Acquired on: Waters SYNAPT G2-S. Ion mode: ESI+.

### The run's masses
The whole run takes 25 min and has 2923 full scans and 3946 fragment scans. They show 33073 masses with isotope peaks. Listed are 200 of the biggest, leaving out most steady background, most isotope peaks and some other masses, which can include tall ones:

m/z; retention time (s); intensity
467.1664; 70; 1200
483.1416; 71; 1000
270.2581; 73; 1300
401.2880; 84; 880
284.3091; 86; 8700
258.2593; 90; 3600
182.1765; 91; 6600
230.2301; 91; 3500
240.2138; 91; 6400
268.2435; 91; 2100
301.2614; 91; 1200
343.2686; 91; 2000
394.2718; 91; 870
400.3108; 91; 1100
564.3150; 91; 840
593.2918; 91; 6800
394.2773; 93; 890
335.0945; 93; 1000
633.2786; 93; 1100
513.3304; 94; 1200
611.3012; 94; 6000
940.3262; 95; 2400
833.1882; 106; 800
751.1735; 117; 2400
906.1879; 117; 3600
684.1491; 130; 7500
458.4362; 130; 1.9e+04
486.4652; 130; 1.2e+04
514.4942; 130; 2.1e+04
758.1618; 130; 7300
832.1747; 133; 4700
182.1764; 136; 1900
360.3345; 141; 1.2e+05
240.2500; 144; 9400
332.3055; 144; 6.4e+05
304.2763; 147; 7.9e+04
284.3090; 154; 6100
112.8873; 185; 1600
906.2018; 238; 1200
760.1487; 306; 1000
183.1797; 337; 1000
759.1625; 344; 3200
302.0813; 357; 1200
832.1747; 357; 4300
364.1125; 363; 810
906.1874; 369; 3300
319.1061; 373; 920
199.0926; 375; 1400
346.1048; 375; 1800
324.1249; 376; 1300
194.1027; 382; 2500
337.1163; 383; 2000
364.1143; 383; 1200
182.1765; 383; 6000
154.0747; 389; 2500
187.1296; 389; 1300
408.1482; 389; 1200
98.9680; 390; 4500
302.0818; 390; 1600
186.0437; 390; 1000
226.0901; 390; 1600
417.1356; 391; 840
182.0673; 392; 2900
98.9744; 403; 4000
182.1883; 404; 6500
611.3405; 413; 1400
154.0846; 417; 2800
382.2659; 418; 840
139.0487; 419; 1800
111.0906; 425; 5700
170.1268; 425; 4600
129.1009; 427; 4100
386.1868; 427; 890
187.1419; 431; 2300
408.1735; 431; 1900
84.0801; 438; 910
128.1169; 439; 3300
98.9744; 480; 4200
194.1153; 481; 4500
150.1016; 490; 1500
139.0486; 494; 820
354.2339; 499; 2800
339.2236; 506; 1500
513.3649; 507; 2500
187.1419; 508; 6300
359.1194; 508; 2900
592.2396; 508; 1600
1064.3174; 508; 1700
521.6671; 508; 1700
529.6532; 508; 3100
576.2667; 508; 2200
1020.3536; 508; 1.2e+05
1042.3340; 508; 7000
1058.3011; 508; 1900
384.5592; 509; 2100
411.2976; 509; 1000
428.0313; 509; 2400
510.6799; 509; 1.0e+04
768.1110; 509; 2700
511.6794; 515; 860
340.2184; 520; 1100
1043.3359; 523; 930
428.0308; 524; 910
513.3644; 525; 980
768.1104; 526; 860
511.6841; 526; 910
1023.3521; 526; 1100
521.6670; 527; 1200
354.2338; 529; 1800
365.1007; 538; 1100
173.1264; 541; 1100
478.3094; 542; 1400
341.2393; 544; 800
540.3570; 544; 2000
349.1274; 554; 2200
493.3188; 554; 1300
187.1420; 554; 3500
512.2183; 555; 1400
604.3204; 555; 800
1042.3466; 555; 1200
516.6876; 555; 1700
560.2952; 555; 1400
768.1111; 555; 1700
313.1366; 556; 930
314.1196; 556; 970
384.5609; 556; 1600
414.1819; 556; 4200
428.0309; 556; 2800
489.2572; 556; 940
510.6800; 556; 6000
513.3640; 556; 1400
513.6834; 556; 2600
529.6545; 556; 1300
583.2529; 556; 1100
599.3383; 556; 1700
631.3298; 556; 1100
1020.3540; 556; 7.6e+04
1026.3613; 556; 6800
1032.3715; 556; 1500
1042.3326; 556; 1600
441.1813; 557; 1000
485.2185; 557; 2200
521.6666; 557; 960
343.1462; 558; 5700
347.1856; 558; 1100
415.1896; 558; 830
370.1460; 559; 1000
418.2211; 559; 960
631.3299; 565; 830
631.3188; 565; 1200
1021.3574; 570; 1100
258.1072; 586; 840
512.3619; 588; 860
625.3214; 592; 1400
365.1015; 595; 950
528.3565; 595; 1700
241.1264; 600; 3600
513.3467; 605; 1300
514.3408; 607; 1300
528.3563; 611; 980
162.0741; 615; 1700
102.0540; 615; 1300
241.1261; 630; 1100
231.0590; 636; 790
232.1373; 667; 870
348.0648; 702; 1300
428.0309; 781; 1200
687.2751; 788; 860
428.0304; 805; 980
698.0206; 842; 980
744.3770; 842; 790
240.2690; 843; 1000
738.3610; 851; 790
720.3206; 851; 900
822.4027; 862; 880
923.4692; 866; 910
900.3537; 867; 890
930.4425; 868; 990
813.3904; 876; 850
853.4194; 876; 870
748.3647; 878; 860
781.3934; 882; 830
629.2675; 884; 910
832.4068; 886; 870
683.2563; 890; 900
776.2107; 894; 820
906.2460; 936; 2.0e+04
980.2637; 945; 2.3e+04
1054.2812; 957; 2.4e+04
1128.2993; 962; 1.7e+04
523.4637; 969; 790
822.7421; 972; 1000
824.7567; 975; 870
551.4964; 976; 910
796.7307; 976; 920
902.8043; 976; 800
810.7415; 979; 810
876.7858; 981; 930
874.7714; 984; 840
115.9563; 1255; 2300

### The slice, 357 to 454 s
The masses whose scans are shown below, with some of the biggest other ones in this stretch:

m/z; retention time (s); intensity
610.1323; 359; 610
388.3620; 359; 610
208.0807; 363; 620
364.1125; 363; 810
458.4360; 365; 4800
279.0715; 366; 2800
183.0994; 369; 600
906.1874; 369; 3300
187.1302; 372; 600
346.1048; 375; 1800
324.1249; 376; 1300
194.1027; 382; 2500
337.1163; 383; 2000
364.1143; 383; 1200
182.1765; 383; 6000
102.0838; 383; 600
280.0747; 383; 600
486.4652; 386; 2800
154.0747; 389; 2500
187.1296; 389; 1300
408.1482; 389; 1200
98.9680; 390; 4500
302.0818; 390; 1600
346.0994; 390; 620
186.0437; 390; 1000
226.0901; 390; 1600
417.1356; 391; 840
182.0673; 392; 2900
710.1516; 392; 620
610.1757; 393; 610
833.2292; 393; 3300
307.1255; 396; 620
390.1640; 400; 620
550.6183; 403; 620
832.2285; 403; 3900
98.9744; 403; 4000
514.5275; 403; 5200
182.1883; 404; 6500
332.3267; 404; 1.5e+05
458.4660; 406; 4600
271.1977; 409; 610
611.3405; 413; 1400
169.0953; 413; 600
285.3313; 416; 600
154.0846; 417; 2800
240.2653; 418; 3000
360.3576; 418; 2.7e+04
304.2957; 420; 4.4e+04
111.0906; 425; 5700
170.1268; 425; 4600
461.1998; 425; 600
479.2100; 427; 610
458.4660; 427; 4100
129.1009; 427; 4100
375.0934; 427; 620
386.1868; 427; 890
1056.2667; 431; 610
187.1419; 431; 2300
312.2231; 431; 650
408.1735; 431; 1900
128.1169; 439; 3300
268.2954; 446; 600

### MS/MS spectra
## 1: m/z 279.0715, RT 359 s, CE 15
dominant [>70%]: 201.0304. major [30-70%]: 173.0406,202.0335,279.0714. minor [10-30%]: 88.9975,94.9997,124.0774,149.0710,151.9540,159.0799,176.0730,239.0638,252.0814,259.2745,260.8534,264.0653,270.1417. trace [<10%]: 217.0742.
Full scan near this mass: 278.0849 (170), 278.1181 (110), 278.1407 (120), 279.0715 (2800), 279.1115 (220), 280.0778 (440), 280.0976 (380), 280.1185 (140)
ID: Formula candidates: C11H11N4O5+ 0.17.

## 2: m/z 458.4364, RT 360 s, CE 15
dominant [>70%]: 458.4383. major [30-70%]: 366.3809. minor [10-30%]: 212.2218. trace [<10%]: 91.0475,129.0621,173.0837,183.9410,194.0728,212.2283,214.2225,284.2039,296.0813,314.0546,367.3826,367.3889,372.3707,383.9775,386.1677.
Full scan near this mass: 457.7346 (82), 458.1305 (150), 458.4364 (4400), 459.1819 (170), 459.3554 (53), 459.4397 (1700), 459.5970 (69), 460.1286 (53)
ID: Formula candidates: C31H56NO+ 0.35.

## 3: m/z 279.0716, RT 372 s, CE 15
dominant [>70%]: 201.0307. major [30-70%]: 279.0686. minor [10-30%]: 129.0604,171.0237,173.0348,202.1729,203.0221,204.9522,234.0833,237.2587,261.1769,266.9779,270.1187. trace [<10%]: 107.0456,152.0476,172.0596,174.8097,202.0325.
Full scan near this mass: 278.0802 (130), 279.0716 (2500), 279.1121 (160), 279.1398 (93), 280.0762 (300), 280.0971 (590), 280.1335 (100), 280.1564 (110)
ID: Formula candidates: C11H11N4O5+ 0.09.

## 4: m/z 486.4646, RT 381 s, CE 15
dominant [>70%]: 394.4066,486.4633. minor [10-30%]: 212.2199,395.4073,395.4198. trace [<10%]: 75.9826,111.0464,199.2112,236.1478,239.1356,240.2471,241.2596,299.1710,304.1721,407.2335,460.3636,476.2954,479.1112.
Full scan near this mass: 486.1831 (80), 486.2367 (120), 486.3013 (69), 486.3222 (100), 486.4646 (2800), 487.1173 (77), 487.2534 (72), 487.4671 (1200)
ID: Formula candidates: C33H60NO+ 0.11.

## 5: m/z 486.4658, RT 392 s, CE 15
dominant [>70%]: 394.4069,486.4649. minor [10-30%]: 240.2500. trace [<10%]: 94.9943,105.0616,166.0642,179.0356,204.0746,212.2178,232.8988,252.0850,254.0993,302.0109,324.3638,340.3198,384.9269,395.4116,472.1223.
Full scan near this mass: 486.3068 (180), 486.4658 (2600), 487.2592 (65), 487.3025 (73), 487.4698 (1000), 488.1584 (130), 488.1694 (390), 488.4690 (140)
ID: Formula candidates: C33H60NO+ 0.34.

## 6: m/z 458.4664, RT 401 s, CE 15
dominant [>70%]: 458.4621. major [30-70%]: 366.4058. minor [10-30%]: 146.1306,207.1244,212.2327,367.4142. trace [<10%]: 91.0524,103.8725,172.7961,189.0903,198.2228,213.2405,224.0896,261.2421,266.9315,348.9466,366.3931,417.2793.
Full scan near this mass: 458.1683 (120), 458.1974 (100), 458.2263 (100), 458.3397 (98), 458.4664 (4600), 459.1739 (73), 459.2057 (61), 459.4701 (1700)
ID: Ion formula probably C32H60N+.

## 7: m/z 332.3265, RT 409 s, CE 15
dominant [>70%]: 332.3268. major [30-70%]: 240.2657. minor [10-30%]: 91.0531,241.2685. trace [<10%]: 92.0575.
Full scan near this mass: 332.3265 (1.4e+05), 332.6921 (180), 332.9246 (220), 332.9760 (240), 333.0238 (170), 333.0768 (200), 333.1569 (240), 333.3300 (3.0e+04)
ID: [M]+ of C23H42N; probably Benzyl-dimethyl-tetradecylammonium, CCCCCCCCCCCCCC[N+](C)(C)Cc1ccccc1 or a near isomer. A better scan would help confirm this.
Fragment ions:
91.0531: C7H7+
240.2657: C16H34N+
332.3268: precursor

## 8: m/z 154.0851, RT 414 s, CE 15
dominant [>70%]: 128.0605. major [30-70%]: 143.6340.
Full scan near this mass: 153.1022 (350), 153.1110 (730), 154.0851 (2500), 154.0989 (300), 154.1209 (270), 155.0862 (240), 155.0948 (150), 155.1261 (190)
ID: Ion formula probably C8H12NO2+. A better scan would help confirm this. Some main peaks are unassigned, so the spectrum may be mixed.

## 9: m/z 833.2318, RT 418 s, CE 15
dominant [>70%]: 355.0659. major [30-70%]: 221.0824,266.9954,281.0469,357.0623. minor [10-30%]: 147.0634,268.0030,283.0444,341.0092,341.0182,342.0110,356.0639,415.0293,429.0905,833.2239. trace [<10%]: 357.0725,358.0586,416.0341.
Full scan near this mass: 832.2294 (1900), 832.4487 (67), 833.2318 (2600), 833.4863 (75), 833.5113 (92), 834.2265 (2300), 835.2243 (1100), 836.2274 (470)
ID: Reads as siloxane background ion.

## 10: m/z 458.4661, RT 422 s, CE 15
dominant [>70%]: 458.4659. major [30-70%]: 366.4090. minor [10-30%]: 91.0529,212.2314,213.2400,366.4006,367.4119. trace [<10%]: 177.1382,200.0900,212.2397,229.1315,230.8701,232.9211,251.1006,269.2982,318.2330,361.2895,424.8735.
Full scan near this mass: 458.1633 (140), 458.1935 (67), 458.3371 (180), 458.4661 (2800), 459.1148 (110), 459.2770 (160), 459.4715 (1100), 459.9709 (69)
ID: Ion formula probably C32H60N+. A better scan would help confirm this.

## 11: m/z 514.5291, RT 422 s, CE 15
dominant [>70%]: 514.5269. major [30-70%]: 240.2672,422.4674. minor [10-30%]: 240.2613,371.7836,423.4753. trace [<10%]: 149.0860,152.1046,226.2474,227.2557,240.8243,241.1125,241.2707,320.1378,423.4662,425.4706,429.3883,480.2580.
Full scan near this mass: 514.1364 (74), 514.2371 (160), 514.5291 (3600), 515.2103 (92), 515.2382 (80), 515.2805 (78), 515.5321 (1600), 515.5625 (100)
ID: Formula candidates: C36H68N+ 0.16.

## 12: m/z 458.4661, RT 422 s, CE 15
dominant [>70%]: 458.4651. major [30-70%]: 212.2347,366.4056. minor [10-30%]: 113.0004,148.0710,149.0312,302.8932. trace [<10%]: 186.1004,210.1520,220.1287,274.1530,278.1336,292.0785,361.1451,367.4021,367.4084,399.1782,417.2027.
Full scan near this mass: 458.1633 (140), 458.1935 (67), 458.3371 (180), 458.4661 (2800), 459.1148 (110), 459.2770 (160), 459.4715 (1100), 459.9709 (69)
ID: Ion formula probably C32H60N+. A better scan would help confirm this.

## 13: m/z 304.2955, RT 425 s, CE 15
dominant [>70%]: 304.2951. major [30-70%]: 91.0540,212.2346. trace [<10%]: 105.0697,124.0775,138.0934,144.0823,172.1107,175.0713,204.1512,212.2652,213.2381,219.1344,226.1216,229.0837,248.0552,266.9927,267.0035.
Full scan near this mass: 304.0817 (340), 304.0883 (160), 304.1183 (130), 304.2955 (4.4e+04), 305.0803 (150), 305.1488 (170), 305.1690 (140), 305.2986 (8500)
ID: [M]+ of C21H38N; probably Benzododecinium, CCCCCCCCCCCC[N+](C)(C)Cc1ccccc1 or a near isomer. A better scan would help confirm this.
Fragment ions:
91.0540: C7H7+
212.2346: C14H30N+
304.2951: precursor

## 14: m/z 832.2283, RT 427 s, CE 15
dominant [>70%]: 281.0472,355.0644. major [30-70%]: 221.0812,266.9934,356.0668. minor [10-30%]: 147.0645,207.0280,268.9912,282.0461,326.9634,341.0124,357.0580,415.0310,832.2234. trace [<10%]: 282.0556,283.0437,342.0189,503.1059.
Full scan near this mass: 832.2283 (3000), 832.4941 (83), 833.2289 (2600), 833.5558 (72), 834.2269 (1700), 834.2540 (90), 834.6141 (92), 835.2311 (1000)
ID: Reads as siloxane background ion.

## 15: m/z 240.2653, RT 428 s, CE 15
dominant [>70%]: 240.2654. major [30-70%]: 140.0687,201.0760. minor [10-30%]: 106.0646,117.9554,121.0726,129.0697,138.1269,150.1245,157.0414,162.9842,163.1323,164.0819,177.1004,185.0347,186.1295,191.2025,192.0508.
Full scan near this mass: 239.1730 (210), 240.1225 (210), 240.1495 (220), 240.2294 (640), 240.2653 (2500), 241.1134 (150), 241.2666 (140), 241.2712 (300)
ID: The ion is C16H34N+. May be an in-source fragment. Some main peaks are unassigned, so the spectrum may be mixed.

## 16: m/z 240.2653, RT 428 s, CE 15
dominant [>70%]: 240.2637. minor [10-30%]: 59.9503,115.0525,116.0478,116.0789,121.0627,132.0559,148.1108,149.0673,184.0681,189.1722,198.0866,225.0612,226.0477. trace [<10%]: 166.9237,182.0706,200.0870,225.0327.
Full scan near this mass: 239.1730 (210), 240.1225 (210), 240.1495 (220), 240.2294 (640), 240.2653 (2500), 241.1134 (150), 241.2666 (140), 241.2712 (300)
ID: The ion is C16H34N+. May be an in-source fragment. Some main peaks are unassigned, so the spectrum may be mixed.

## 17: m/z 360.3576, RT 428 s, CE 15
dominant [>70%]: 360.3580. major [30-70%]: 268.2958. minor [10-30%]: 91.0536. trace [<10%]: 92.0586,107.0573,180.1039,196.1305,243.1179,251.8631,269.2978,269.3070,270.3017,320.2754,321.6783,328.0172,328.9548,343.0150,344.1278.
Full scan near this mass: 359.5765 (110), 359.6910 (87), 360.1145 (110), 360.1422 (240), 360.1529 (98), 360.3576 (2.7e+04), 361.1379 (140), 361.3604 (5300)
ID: [M]+ of C25H46N; probably Cetalkonium, CCCCCCCCCCCCCCCC[N+](C)(C)Cc1ccccc1 or a near isomer. A better scan would help confirm this.
Fragment ions:
91.0536: C7H7+
268.2958: C18H38N+
360.3580: precursor

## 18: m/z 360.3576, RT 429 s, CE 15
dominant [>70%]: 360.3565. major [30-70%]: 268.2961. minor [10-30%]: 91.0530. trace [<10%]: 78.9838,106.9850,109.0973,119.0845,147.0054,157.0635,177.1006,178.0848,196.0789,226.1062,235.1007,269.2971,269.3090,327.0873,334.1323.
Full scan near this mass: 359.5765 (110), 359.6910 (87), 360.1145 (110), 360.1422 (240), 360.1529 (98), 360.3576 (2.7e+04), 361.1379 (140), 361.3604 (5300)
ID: [M]+ of C25H46N; probably Cetalkonium, CCCCCCCCCCCCCCCC[N+](C)(C)Cc1ccccc1 or a near isomer. A better scan would help confirm this.
Fragment ions:
91.0530: C7H7+
268.2961: C18H38N+

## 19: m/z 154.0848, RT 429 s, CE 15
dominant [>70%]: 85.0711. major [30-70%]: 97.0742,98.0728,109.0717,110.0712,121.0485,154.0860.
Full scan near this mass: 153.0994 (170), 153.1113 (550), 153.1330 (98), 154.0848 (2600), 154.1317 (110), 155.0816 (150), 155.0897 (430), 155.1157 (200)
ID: Ion formula probably C8H12NO2+. A better scan would help confirm this.

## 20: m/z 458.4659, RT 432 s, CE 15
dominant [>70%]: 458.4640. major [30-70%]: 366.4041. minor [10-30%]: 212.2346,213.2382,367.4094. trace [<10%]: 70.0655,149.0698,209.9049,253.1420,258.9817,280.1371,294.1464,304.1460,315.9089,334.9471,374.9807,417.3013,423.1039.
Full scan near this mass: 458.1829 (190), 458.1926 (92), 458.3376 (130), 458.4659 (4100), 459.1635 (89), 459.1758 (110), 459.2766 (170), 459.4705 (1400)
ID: By mass alone: 70.0655 C4H8N+.

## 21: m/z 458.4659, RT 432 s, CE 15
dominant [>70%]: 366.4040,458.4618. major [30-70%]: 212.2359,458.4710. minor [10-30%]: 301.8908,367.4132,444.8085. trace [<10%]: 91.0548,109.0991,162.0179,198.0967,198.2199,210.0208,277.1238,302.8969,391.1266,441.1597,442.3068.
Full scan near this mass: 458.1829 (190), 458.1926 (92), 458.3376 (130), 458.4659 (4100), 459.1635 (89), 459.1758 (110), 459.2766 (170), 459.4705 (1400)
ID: Ion formula probably C32H60N+. A better scan would help confirm this.
Fragment ions:
91.0548: C7H7+
109.0991: C8H13+
198.2199: C13H28N+
212.2359: C14H30N+
366.4040: C25H52N+
458.4710: precursor
Structure candidates for C32H60N [M]+, most likely first:
benzyl-didodecyl-methylazanium, CCCCCCCCCCCC[N+](C)(CCCCCCCCCCCC)Cc1ccccc1: 0.24
not listed: 0.76

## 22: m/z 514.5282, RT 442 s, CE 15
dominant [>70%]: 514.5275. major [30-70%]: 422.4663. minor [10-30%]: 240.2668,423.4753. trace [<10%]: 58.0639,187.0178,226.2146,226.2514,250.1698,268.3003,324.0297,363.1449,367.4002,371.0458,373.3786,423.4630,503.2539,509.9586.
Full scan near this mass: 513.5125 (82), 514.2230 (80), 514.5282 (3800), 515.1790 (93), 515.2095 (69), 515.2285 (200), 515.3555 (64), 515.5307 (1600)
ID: C36H68N+; most likely C36H68N as [M]+. No structure assigned. A better scan would help confirm this.
Fragment ions:
58.0639: C3H8N+
226.2514: C15H32N+
240.2668: C16H34N+
268.3003: C18H38N+
373.3786: C27H49+
422.4663: C29H60N+
514.5275: precursor
Structure candidates for C36H68N [M]+, most likely first:
benzyl-methyl-di(tetradecyl)azanium, CCCCCCCCCCCCCC[N+](C)(CCCCCCCCCCCCCC)Cc1ccccc1: 0.30
CCCCCCCCCCCCCCC[N+](C)(CCCCCCCCCCCCC)Cc1ccccc1 (in silico): 0.04
not listed: 0.66

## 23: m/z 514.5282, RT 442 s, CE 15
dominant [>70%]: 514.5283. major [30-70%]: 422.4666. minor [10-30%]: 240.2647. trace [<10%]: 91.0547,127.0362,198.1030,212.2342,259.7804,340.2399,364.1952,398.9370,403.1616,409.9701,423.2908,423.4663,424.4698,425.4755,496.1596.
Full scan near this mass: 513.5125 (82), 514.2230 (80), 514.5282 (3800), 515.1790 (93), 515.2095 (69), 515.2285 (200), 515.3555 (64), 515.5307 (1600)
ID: C36H68N+; most likely C36H68N as [M]+. No structure assigned. A better scan would help confirm this.
Fragment ions:
91.0547: C7H7+
212.2342: C14H30N+
240.2647: C16H34N+
422.4666: C29H60N+
514.5283: precursor
Structure candidates for C36H68N [M]+, most likely first:
benzyl-methyl-di(tetradecyl)azanium, CCCCCCCCCCCCCC[N+](C)(CCCCCCCCCCCCCC)Cc1ccccc1: 0.30
CCCCCCCCCCCCCCC[N+](C)(CCCCCCCCCCCCC)Cc1ccccc1 (in silico): 0.04
not listed: 0.66

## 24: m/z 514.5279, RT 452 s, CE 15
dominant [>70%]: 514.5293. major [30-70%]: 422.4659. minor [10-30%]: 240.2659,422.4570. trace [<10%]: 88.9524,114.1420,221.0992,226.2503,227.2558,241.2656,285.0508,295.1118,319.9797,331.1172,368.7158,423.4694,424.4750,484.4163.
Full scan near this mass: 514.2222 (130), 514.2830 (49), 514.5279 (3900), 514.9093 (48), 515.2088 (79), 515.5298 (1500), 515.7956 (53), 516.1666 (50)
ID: C36H68N+; most likely C36H68N as [M]+. No structure assigned. Likely class: Benzene and substituted derivatives. A better scan would help confirm this.
Fragment ions:
226.2503: C15H32N+
240.2659: C16H34N+
422.4659: C29H60N+
514.5293: precursor
Structure candidates for C36H68N [M]+, most likely first:
benzyl-methyl-di(tetradecyl)azanium, CCCCCCCCCCCCCC[N+](C)(CCCCCCCCCCCCCC)Cc1ccccc1: 0.30
CCCCCCCCCCCCCCC[N+](C)(CCCCCCCCCCCCC)Cc1ccccc1 (in silico): 0.04
not listed: 0.66

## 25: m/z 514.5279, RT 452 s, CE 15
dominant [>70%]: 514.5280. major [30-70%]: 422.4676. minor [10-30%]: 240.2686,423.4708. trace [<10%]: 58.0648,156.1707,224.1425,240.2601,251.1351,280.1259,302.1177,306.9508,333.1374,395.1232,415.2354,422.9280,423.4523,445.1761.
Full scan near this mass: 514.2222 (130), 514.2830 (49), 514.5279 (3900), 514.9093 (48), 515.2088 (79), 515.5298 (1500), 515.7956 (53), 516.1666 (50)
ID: C36H68N+; most likely C36H68N as [M]+. No structure assigned. Likely class: Benzene and substituted derivatives. A better scan would help confirm this.
Fragment ions:
58.0648: C3H8N+
240.2686: C16H34N+
422.4676: C29H60N+
514.5280: precursor
Structure candidates for C36H68N [M]+, most likely first:
benzyl-methyl-di(tetradecyl)azanium, CCCCCCCCCCCCCC[N+](C)(CCCCCCCCCCCCCC)Cc1ccccc1: 0.30
CCCCCCCCCCCCCCC[N+](C)(CCCCCCCCCCCCC)Cc1ccccc1 (in silico): 0.04
not listed: 0.66

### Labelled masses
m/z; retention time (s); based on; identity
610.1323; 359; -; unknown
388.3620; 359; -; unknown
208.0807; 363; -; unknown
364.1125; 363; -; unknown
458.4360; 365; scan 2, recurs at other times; unknown (perhaps background, or a peak's tail)
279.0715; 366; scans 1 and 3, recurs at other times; unknown (perhaps background, or a peak's tail)
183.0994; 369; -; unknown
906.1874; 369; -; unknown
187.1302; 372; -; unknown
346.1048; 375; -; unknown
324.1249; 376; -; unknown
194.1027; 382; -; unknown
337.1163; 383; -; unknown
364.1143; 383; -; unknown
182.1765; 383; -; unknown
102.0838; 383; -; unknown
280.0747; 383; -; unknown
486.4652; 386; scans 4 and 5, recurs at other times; unknown (perhaps background, or a peak's tail)
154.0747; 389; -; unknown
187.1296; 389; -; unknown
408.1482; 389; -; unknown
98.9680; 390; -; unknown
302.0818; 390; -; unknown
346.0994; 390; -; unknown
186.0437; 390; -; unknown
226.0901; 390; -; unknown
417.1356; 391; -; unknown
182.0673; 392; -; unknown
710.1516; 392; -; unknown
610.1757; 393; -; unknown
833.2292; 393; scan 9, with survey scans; probably an isotope peak of 832.2285
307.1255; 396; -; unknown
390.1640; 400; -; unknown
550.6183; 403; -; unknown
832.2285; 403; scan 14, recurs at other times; probably a siloxane background ion (perhaps background, or a peak's tail)
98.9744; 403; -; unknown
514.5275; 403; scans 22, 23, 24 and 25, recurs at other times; probably C36H68N [M]+ (perhaps background, or a peak's tail)
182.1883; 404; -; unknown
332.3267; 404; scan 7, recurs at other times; likely Benzyl-dimethyl-tetradecylammonium or an isomer, C23H42N [M]+, usually a lab contaminant (perhaps background, or a peak's tail)
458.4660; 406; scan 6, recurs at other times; tentatively C32H60N+ (perhaps background, or a peak's tail)
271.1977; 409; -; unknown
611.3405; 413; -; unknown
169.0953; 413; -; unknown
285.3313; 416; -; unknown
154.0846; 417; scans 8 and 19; tentatively C8H12NO2+ (the spectrum may be mixed)
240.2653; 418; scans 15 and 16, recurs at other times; probably C16H34N+ (the spectrum may be mixed) (perhaps background, or a peak's tail)
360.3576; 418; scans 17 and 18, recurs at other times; likely Cetalkonium or an isomer, C25H46N [M]+, usually a lab contaminant (perhaps background, or a peak's tail)
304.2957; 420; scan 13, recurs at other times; likely Benzododecinium or an isomer, C21H38N [M]+, usually a lab contaminant (perhaps background, or a peak's tail)
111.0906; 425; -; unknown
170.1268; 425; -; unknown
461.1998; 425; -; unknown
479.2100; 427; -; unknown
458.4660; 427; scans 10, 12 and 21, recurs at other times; tentatively C32H60N+ (perhaps background, or a peak's tail)
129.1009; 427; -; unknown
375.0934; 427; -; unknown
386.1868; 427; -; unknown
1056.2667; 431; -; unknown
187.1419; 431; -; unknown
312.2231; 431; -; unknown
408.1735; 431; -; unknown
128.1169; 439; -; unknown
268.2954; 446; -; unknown